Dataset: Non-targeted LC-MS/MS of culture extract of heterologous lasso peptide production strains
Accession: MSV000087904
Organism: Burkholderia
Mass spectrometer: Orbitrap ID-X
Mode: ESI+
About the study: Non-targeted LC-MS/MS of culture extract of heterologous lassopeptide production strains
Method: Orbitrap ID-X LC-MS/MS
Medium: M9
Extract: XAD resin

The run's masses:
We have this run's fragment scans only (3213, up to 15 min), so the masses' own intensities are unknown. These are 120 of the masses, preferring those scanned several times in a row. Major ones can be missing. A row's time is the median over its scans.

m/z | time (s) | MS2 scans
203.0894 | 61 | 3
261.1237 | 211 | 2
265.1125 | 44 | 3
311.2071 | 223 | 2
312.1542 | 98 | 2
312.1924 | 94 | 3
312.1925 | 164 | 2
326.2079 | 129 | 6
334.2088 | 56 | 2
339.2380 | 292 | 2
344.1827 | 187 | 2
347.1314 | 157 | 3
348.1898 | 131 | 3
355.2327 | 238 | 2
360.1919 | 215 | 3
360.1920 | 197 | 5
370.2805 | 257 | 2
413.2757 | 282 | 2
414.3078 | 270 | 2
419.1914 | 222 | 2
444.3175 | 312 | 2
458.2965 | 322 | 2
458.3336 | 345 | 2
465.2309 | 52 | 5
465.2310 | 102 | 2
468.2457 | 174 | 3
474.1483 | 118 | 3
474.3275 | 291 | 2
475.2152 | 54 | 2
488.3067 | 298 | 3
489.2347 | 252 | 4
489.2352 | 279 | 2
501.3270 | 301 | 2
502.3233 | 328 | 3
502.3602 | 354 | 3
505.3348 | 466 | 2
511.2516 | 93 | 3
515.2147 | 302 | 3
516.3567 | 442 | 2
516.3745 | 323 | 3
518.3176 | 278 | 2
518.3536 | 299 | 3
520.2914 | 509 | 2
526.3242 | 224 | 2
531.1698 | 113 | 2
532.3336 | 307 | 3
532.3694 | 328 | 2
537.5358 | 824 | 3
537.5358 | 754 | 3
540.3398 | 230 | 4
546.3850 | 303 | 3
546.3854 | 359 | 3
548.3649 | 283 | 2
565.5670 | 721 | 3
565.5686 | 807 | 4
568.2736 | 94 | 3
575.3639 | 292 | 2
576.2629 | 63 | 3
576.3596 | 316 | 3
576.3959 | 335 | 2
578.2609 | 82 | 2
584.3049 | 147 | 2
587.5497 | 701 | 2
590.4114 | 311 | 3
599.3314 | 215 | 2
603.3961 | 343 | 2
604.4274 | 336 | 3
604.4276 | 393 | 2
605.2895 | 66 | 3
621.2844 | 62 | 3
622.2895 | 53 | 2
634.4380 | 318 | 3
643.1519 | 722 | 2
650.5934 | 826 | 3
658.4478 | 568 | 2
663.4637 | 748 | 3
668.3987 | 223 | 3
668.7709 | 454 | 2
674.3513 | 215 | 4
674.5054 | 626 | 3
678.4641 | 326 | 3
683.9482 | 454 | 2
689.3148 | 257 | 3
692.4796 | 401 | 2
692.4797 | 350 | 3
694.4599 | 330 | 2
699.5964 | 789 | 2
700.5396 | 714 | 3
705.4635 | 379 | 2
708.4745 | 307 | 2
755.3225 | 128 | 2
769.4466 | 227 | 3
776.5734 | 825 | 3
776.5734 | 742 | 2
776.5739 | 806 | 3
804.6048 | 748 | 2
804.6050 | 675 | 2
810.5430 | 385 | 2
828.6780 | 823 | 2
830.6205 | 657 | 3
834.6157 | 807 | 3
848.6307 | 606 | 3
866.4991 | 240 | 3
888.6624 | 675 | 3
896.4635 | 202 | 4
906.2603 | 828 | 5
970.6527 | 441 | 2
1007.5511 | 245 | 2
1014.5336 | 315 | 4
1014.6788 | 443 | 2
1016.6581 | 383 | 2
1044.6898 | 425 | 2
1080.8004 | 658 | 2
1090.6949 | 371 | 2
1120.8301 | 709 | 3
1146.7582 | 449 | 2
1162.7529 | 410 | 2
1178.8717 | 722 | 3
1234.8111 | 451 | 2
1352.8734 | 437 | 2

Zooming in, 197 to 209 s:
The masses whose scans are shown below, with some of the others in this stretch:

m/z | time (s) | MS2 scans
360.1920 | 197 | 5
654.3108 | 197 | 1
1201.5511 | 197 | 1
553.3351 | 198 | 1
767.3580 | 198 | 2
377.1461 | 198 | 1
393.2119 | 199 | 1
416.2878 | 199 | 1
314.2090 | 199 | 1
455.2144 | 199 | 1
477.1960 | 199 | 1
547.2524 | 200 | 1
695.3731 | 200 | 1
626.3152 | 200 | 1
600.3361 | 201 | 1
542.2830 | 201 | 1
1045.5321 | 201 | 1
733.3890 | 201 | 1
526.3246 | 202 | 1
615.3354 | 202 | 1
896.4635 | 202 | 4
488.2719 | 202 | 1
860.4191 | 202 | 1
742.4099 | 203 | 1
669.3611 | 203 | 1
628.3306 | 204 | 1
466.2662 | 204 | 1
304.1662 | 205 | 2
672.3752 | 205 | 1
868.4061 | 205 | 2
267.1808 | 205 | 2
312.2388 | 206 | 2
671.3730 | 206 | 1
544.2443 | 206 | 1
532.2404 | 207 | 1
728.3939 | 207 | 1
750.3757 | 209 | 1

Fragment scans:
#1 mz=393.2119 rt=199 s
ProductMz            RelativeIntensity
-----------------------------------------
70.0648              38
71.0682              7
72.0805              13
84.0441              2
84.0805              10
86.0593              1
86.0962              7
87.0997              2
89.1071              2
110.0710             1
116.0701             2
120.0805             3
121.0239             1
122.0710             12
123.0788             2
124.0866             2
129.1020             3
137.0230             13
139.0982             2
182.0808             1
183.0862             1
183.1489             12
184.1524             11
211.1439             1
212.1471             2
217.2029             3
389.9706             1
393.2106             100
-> By mass alone: 129.1020 C6H13N2O+, 122.0710 C6H8N3+, 120.0805 C8H10N+, 116.0701 C5H10NO2+, 86.0962 C5H12N+, 84.0805 C5H10N+, 72.0805 C4H10N+, 70.0648 C4H8N+. Possible markers: 86.0962 (leucine or isoleucine immonium), 84.0805 (lysine or pipecolate immonium), 70.0648 (proline immonium). No formula scored well. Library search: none.

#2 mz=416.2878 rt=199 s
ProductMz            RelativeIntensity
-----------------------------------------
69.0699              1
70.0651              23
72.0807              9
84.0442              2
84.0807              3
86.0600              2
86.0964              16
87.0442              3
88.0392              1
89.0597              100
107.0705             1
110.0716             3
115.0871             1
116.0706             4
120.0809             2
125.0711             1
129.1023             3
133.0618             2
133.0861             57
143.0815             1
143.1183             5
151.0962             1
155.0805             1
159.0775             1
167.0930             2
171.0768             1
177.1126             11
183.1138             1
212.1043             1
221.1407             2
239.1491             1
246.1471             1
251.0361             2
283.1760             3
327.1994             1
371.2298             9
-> Tentative composition C18H42NO9+. Estimated probability 0.84. Class: Organooxygen compounds.
Peaks:
89.0597: C4H9O2+

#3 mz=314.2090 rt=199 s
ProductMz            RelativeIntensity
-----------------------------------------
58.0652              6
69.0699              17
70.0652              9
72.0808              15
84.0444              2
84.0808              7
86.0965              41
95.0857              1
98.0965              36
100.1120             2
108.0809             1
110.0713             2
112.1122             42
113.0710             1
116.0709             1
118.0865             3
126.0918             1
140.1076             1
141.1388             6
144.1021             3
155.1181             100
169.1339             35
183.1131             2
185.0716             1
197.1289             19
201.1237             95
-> C15H28N3O4+; most likely C15H27N3O4 as [M+H]+. No structure assigned. Estimated probability 0.77.
Peaks:
201.1237: C9H17N2O3+
197.1289: C10H17N2O2+
169.1339: C9H17N2O+
155.1181: C8H15N2O+
141.1388: C8H17N2+
112.1122: C7H14N+
98.0965: C6H12N+
86.0965: C5H12N+
84.0808: C5H10N+
72.0808: C4H10N+
70.0652: C4H8N+
69.0699: C5H9+
58.0652: C3H8N+

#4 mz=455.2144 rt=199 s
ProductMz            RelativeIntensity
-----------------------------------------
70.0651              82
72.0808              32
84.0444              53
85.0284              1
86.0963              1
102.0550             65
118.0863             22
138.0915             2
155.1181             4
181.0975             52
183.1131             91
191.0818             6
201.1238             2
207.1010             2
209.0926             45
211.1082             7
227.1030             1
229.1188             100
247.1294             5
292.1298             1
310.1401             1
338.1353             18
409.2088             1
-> C20H31N4O8+; most likely C20H30N4O8 as [M+H]+. No structure assigned. Estimated probability 0.87. Class: Polypeptides.
Peaks:
338.1353: C15H20N3O6+
247.1294: C10H19N2O5+
229.1188: C10H17N2O4+
211.1082: C10H15N2O3+
209.0926: C10H13N2O3+
191.0818: C10H11N2O2+
183.1131: C9H15N2O2+
181.0975: C9H13N2O2+
155.1181: C8H15N2O+
118.0863: C5H12NO2+
102.0550: C4H8NO2+
84.0444: C4H6NO+
72.0808: C4H10N+
70.0651: C4H8N+
Structure candidates for C20H32N4O9 [M+H-H2O]+, most likely first:
CC(C)C(NC(=O)C(CCC(=O)O)NC(=O)C1CCCN1C(=O)C(N)CCC(=O)O)C(=O)O (in silico) 10%
none of these 90%

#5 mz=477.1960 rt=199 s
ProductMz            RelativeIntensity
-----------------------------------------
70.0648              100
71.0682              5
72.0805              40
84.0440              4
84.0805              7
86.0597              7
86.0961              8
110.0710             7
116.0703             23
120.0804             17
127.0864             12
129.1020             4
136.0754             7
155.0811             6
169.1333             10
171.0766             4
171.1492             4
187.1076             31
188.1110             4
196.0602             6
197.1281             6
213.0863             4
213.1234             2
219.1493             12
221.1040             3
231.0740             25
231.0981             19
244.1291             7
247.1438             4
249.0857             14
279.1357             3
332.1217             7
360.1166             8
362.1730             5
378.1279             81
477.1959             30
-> Elutes with scan 4, and the two masses fit one molecule, C20H30N4O8, as [M+H]+ there and [M+Na]+ here. The ion is then C20H30N4NaO8+.
Peaks:
477.1959: precursor
378.1279: C15H21N3NaO7+ loss of C5H9NO
360.1166: C15H19N3NaO6+
332.1217: C14H19N3NaO5+
244.1291: C10H18N3O4+
231.0981: C9H15N2O5+
231.0740: C10H12N2NaO3+
219.1493: C13H19N2O+
213.0863: C9H13N2O4+
197.1281: C10H17N2O2+
196.0602: C9H10NO4+
187.1076: C8H15N2O3+
171.0766: C7H11N2O3+
169.1333: C9H17N2O+
155.0811: C7H11N2O2+
136.0754: C8H10NO+
127.0864: C6H11N2O+
120.0804: C8H10N+
116.0703: C5H10NO2+
110.0710: C5H8N3+
86.0961: C5H12N+
86.0597: C4H8NO+
84.0805: C5H10N+
84.0440: C4H6NO+
72.0805: C4H10N+
70.0648: C4H8N+

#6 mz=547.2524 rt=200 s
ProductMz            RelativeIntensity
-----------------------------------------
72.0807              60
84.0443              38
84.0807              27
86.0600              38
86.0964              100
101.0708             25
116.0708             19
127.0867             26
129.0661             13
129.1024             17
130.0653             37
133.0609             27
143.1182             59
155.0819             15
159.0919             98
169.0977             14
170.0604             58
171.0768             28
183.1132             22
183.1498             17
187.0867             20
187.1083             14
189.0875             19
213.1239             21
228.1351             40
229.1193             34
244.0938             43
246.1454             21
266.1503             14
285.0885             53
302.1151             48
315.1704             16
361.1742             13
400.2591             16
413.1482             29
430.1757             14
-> C25H35N6O8+; most likely C25H34N6O8 as [M+H]+. No structure assigned. Estimated probability 0.92. Class: Polypeptides. A better scan would help confirm this.
Peaks:
430.1757: C23H22N6O3+•
400.2591: C23H34N3O3+
315.1704: C18H23N2O3+
302.1151: C17H18O5+•
285.0885: C16H9N6+
266.1503: C13H20N3O3+
246.1454: C10H20N3O4+
244.0938: C9H14N3O5+
228.1351: C10H18N3O3+
213.1239: C10H17N2O3+
187.1083: C8H15N2O3+
187.0867: C11H11N2O+
183.1498: C10H19N2O+
183.1132: C9H15N2O2+
171.0768: C7H11N2O3+
170.0604: C11H8NO+
169.0977: C8H13N2O2+
159.0919: C10H11N2+
155.0819: C7H11N2O2+
143.1182: C7H15N2O+
133.0609: C4H9N2O3+
130.0653: C9H8N+
129.1024: C6H13N2O+
129.0661: C5H9N2O2+
127.0867: C6H11N2O+
116.0708: C5H10NO2+
101.0708: C4H9N2O+
86.0964: C5H12N+
86.0600: C4H8NO+
84.0807: C5H10N+
84.0443: C4H6NO+
72.0807: C4H10N+
Structure candidates for C25H34N6O8 [M+H]+, most likely first:
CC(C)C(NC(=O)C(CCC(N)=O)NC(=O)C(CC(=O)O)NC(=O)C(N)Cc1c[nH]c2ccccc12)C(=O)O (in silico) 20%
none of these 80%

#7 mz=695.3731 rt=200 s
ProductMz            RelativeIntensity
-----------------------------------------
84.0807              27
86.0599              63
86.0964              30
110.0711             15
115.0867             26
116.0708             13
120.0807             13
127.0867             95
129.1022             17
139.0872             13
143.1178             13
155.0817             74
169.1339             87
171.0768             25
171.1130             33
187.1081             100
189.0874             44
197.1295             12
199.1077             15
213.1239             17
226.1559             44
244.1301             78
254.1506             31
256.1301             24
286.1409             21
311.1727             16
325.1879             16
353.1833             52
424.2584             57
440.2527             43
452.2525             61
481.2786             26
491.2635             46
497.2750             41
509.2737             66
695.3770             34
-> By mass alone: 171.1130 C8H15N2O2+, 171.0768 C7H11N2O3+, 169.1339 C9H17N2O+, 155.0817 C7H11N2O2+, 143.1178 C7H15N2O+, 139.0872 C7H11N2O+, 129.1022 C6H13N2O+, 127.0867 C6H11N2O+, 120.0807 C8H10N+, 116.0708 C5H10NO2+, 115.0867 C5H11N2O+, 110.0711 C5H8N3+, 86.0964 C5H12N+, 86.0599 C4H8NO+, 84.0807 C5H10N+. Possible markers: 110.0711 (histidine immonium), 86.0964 (leucine or isoleucine immonium), 84.0807 (lysine or pipecolate immonium). No formula scored well. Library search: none.

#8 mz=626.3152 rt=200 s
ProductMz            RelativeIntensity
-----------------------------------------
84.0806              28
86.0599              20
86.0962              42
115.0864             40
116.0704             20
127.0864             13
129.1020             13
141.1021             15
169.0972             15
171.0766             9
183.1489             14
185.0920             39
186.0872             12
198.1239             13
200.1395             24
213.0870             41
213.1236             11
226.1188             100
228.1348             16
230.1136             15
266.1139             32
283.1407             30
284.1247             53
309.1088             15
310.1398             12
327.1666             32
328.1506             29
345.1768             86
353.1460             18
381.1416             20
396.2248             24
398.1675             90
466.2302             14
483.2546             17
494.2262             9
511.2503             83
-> Tentative composition C27H44N7O10+. This ion alone may not settle the call. Estimated probability 0.75.
Peaks:
511.2503: C22H35N6O8+
483.2546: C21H35N6O7+
466.2302: C21H32N5O7+
398.1675: C16H24N5O7+
396.2248: C18H30N5O5+
353.1460: C15H21N4O6+
345.1768: C14H25N4O6+
327.1666: C14H23N4O5+
310.1398: C14H20N3O5+
283.1407: C12H19N4O4+
266.1139: C12H16N3O4+
230.1136: C9H16N3O4+
228.1348: C10H18N3O3+
226.1188: C10H16N3O3+
213.1236: C10H17N2O3+
213.0870: C9H13N2O4+
200.1395: C9H18N3O2+
198.1239: C9H16N3O2+
186.0872: C7H12N3O3+
185.0920: C8H13N2O3+
183.1489: C10H19N2O+
171.0766: C7H11N2O3+
169.0972: C8H13N2O2+
141.1021: C7H13N2O+
129.1020: C6H13N2O+
127.0864: C6H11N2O+
116.0704: C5H10NO2+
115.0864: C5H11N2O+
86.0962: C5H12N+
86.0599: C4H8NO+
84.0806: C5H10N+

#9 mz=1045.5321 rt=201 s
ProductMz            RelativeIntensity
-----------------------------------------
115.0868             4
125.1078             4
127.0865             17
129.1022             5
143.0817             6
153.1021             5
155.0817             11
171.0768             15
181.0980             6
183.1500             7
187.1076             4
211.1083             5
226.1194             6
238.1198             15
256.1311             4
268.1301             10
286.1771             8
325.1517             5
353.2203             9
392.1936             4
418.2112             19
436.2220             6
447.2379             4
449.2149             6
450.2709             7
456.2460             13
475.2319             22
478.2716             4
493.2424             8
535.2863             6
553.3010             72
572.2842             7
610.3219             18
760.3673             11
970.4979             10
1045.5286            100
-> Neutral losses: C2H5NO2 to 970.4979. By mass alone: 171.0768 C7H11N2O3+, 155.0817 C7H11N2O2+, 153.1021 C8H13N2O+, 143.0817 C6H11N2O2+, 129.1022 C6H13N2O+, 127.0865 C6H11N2O+, 125.1078 C7H13N2+, 115.0868 C5H11N2O+. No formula scored well. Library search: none.

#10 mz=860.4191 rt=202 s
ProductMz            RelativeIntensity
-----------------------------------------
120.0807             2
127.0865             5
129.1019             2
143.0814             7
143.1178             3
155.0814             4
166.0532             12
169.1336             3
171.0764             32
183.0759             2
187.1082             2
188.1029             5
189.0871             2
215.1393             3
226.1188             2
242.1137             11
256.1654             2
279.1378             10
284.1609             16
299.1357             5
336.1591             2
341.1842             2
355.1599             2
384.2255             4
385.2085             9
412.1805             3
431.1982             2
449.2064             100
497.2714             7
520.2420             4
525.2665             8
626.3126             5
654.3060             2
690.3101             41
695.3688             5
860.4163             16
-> By mass alone: 171.0764 C7H11N2O3+, 143.0814 C6H11N2O2+. No formula scored well. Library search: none.

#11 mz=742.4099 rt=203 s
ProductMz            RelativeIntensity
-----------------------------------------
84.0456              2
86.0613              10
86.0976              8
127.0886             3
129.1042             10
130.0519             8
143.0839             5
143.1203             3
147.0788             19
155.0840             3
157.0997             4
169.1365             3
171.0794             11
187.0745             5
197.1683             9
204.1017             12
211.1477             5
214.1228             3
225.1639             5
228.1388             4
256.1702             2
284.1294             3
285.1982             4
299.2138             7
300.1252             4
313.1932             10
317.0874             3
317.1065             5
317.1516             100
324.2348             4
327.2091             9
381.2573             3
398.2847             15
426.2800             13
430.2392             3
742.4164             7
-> Tentative composition C32H56N9O11+. A better scan would help confirm this. Estimated probability 0.76.
Peaks:
742.4164: precursor
327.2091: C9H27N8O5+
324.2348: C11H30N7O4+
317.1516: C18H17N6+
225.1639: C17H21+
211.1477: C16H19+
204.1017: C12H14NO2+
187.0745: C12H11O2+
171.0794: C10H9N3+•
147.0788: C8H9N3+•

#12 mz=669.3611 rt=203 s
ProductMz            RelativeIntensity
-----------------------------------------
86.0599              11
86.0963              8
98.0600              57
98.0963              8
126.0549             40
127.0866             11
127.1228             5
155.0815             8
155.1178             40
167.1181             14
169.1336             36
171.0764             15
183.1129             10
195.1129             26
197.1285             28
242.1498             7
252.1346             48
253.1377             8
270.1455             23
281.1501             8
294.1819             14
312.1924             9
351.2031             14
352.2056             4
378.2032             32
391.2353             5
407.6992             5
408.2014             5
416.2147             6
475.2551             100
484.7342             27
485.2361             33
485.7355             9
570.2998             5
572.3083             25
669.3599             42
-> By mass alone: 171.0764 C7H11N2O3+, 169.1336 C9H17N2O+, 167.1181 C9H15N2O+, 155.1178 C8H15N2O+, 155.0815 C7H11N2O2+, 127.1228 C7H15N2+, 127.0866 C6H11N2O+, 126.0549 C6H8NO2+, 98.0963 C6H12N+, 98.0600 C5H8NO+, 86.0963 C5H12N+, 86.0599 C4H8NO+. No formula scored well. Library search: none.

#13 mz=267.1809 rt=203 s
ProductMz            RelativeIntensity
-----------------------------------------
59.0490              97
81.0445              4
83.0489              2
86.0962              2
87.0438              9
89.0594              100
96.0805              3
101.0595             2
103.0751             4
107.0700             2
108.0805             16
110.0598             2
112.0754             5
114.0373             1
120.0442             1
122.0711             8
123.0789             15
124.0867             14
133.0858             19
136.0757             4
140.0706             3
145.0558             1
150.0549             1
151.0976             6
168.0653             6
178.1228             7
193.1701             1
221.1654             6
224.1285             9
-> C12H27O6+; most likely C12H26O6 as [M+H]+. No structure assigned. A better scan would help confirm this. Estimated probability 0.90.
Peaks:
89.0594: C4H9O2+
87.0438: C4H7O2+
59.0490: C3H7O+

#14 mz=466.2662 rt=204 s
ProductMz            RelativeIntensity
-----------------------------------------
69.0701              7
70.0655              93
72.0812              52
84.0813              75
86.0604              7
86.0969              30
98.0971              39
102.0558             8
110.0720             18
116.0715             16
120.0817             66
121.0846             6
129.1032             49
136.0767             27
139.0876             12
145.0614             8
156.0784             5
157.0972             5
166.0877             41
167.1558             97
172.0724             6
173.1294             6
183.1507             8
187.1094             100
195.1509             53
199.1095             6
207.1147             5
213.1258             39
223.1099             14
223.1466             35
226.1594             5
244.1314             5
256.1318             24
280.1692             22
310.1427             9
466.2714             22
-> By mass alone: 86.0969 C5H12N+, 86.0604 C4H8NO+, 84.0813 C5H10N+, 72.0812 C4H10N+, 70.0655 C4H8N+, 69.0701 C5H9+. Possible markers: 86.0969 (leucine or isoleucine immonium), 84.0813 (lysine or pipecolate immonium), 70.0655 (proline immonium). No formula scored well. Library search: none.

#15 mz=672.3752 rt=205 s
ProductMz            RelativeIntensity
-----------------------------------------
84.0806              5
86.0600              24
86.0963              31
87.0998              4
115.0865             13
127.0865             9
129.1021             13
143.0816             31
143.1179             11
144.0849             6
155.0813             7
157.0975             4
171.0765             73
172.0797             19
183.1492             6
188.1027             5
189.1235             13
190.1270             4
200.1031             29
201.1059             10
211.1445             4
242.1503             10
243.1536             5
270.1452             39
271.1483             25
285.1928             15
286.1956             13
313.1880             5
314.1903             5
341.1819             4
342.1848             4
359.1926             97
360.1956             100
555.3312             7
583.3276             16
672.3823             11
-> By mass alone: 171.0765 C7H11N2O3+, 155.0813 C7H11N2O2+, 143.1179 C7H15N2O+, 143.0816 C6H11N2O2+, 129.1021 C6H13N2O+, 127.0865 C6H11N2O+, 115.0865 C5H11N2O+, 86.0963 C5H12N+, 86.0600 C4H8NO+, 84.0806 C5H10N+. Possible markers: 86.0963 (leucine or isoleucine immonium). No formula scored well. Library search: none.

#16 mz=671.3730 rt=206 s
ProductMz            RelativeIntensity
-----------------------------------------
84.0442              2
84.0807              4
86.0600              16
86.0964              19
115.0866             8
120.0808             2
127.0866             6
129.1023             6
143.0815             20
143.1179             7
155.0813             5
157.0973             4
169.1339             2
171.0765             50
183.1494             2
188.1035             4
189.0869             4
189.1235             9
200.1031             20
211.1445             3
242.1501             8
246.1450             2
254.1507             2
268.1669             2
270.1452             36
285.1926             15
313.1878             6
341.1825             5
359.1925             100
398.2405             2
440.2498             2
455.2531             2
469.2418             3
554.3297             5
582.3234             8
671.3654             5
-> By mass alone: 171.0765 C7H11N2O3+, 155.0813 C7H11N2O2+, 143.1179 C7H15N2O+, 143.0815 C6H11N2O2+, 129.1023 C6H13N2O+, 127.0866 C6H11N2O+, 115.0866 C5H11N2O+, 86.0964 C5H12N+, 86.0600 C4H8NO+. Possible markers: 86.0964 (leucine or isoleucine immonium). Tentative formulas, best first: C29H51N8O10+ 0.11. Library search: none.

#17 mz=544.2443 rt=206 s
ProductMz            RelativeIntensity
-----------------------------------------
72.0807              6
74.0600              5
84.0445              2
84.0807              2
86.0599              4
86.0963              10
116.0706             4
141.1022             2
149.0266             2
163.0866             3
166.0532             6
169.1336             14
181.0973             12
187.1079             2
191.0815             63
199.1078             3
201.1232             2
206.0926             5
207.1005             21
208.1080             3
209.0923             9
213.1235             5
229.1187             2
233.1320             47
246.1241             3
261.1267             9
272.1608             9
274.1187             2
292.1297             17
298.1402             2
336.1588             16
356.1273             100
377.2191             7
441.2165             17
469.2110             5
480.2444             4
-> C23H38N5O8S+; most likely C23H37N5O8S as [M+H]+. No structure assigned. Estimated probability 0.72.
Peaks:
469.2110: C21H33N4O6S+ loss of C2H5NO2
441.2165: C20H33N4O5S+
377.2191: C19H29N4O4+
356.1273: C15H22N3O5S+
292.1297: C14H18N3O4+
272.1608: C12H22N3O4+
213.1235: C10H17N2O3+
209.0923: C10H13N2O3+
207.1005: C10H13N3O2+•
206.0926: C10H12N3O2+
191.0815: C10H11N2O2+
181.0973: C9H13N2O2+
169.1336: C9H17N2O+
166.0532: C5H12NO3S+
86.0963: C5H12N+
74.0600: C3H8NO+
72.0807: C4H10N+

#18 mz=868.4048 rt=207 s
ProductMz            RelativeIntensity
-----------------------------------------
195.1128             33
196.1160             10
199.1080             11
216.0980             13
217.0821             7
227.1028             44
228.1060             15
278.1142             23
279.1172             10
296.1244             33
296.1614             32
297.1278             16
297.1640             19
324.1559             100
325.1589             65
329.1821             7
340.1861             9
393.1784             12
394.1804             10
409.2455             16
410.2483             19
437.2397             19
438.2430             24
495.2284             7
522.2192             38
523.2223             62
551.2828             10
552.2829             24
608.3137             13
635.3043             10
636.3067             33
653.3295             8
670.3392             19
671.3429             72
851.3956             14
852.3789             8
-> Tentative composition C37H58N9O15+. A better scan would help confirm this. Estimated probability 0.77.
Peaks:
393.1784: C19H21N8O2+
340.1861: C16H26N3O5+
329.1821: C14H25N4O5+
297.1640: C23H21+
296.1244: C13H18N3O5+
227.1028: C10H15N2O4+
217.0821: C8H13N2O5+
216.0980: C8H14N3O4+
199.1080: C9H15N2O3+
195.1128: C10H15N2O2+

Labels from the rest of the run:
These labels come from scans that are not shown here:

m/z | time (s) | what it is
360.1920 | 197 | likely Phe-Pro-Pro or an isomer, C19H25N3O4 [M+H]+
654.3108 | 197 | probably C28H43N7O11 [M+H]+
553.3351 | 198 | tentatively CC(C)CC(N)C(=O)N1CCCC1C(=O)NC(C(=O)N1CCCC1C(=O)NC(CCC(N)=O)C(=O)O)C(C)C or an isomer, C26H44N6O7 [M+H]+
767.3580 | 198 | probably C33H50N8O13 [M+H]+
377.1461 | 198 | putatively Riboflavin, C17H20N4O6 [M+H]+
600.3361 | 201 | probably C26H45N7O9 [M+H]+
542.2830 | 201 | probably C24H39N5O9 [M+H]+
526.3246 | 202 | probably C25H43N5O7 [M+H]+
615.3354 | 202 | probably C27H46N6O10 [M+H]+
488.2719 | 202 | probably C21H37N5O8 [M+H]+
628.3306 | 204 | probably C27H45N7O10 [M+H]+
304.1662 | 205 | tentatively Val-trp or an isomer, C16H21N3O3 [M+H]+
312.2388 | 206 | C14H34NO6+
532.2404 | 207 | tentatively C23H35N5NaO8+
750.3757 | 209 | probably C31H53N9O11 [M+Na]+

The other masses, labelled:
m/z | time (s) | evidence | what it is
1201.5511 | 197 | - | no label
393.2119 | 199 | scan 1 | no label
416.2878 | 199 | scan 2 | tentatively C18H42NO9+
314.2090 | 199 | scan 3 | probably C15H27N3O4 [M+H]+
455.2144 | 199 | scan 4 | probably C20H30N4O8 [M+H]+
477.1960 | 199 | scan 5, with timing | probably [M+Na]+ of the molecule that gives 455.2144 (C20H30N4O8)
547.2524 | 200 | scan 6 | probably C25H34N6O8 [M+H]+
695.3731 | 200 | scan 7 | no label
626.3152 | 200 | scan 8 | tentatively C27H44N7O10+
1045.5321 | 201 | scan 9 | no label
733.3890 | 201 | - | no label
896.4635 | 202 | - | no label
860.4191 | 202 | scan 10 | no label
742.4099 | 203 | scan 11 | tentatively C32H56N9O11+
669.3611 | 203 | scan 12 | no label
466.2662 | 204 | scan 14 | no label
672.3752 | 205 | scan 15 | no label
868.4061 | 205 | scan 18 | tentatively C37H58N9O15+
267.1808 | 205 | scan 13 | probably C12H26O6 [M+H]+, in a PEG-type series, so probably a contaminant
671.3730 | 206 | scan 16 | no label
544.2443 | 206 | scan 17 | probably C23H37N5O8S [M+H]+
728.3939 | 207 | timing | probably [M+H]+ of the molecule that gives 750.3757 (C31H53N9O11)

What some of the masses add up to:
- At 199 s, 2 masses probably come from one molecule, C20H30N4O8: 455.2144 [M+H]+ and 477.1960 [M+Na]+.
- At 209 s, 2 masses probably come from one molecule, C31H53N9O11: 750.3757 [M+Na]+ and 728.3939 [M+H]+.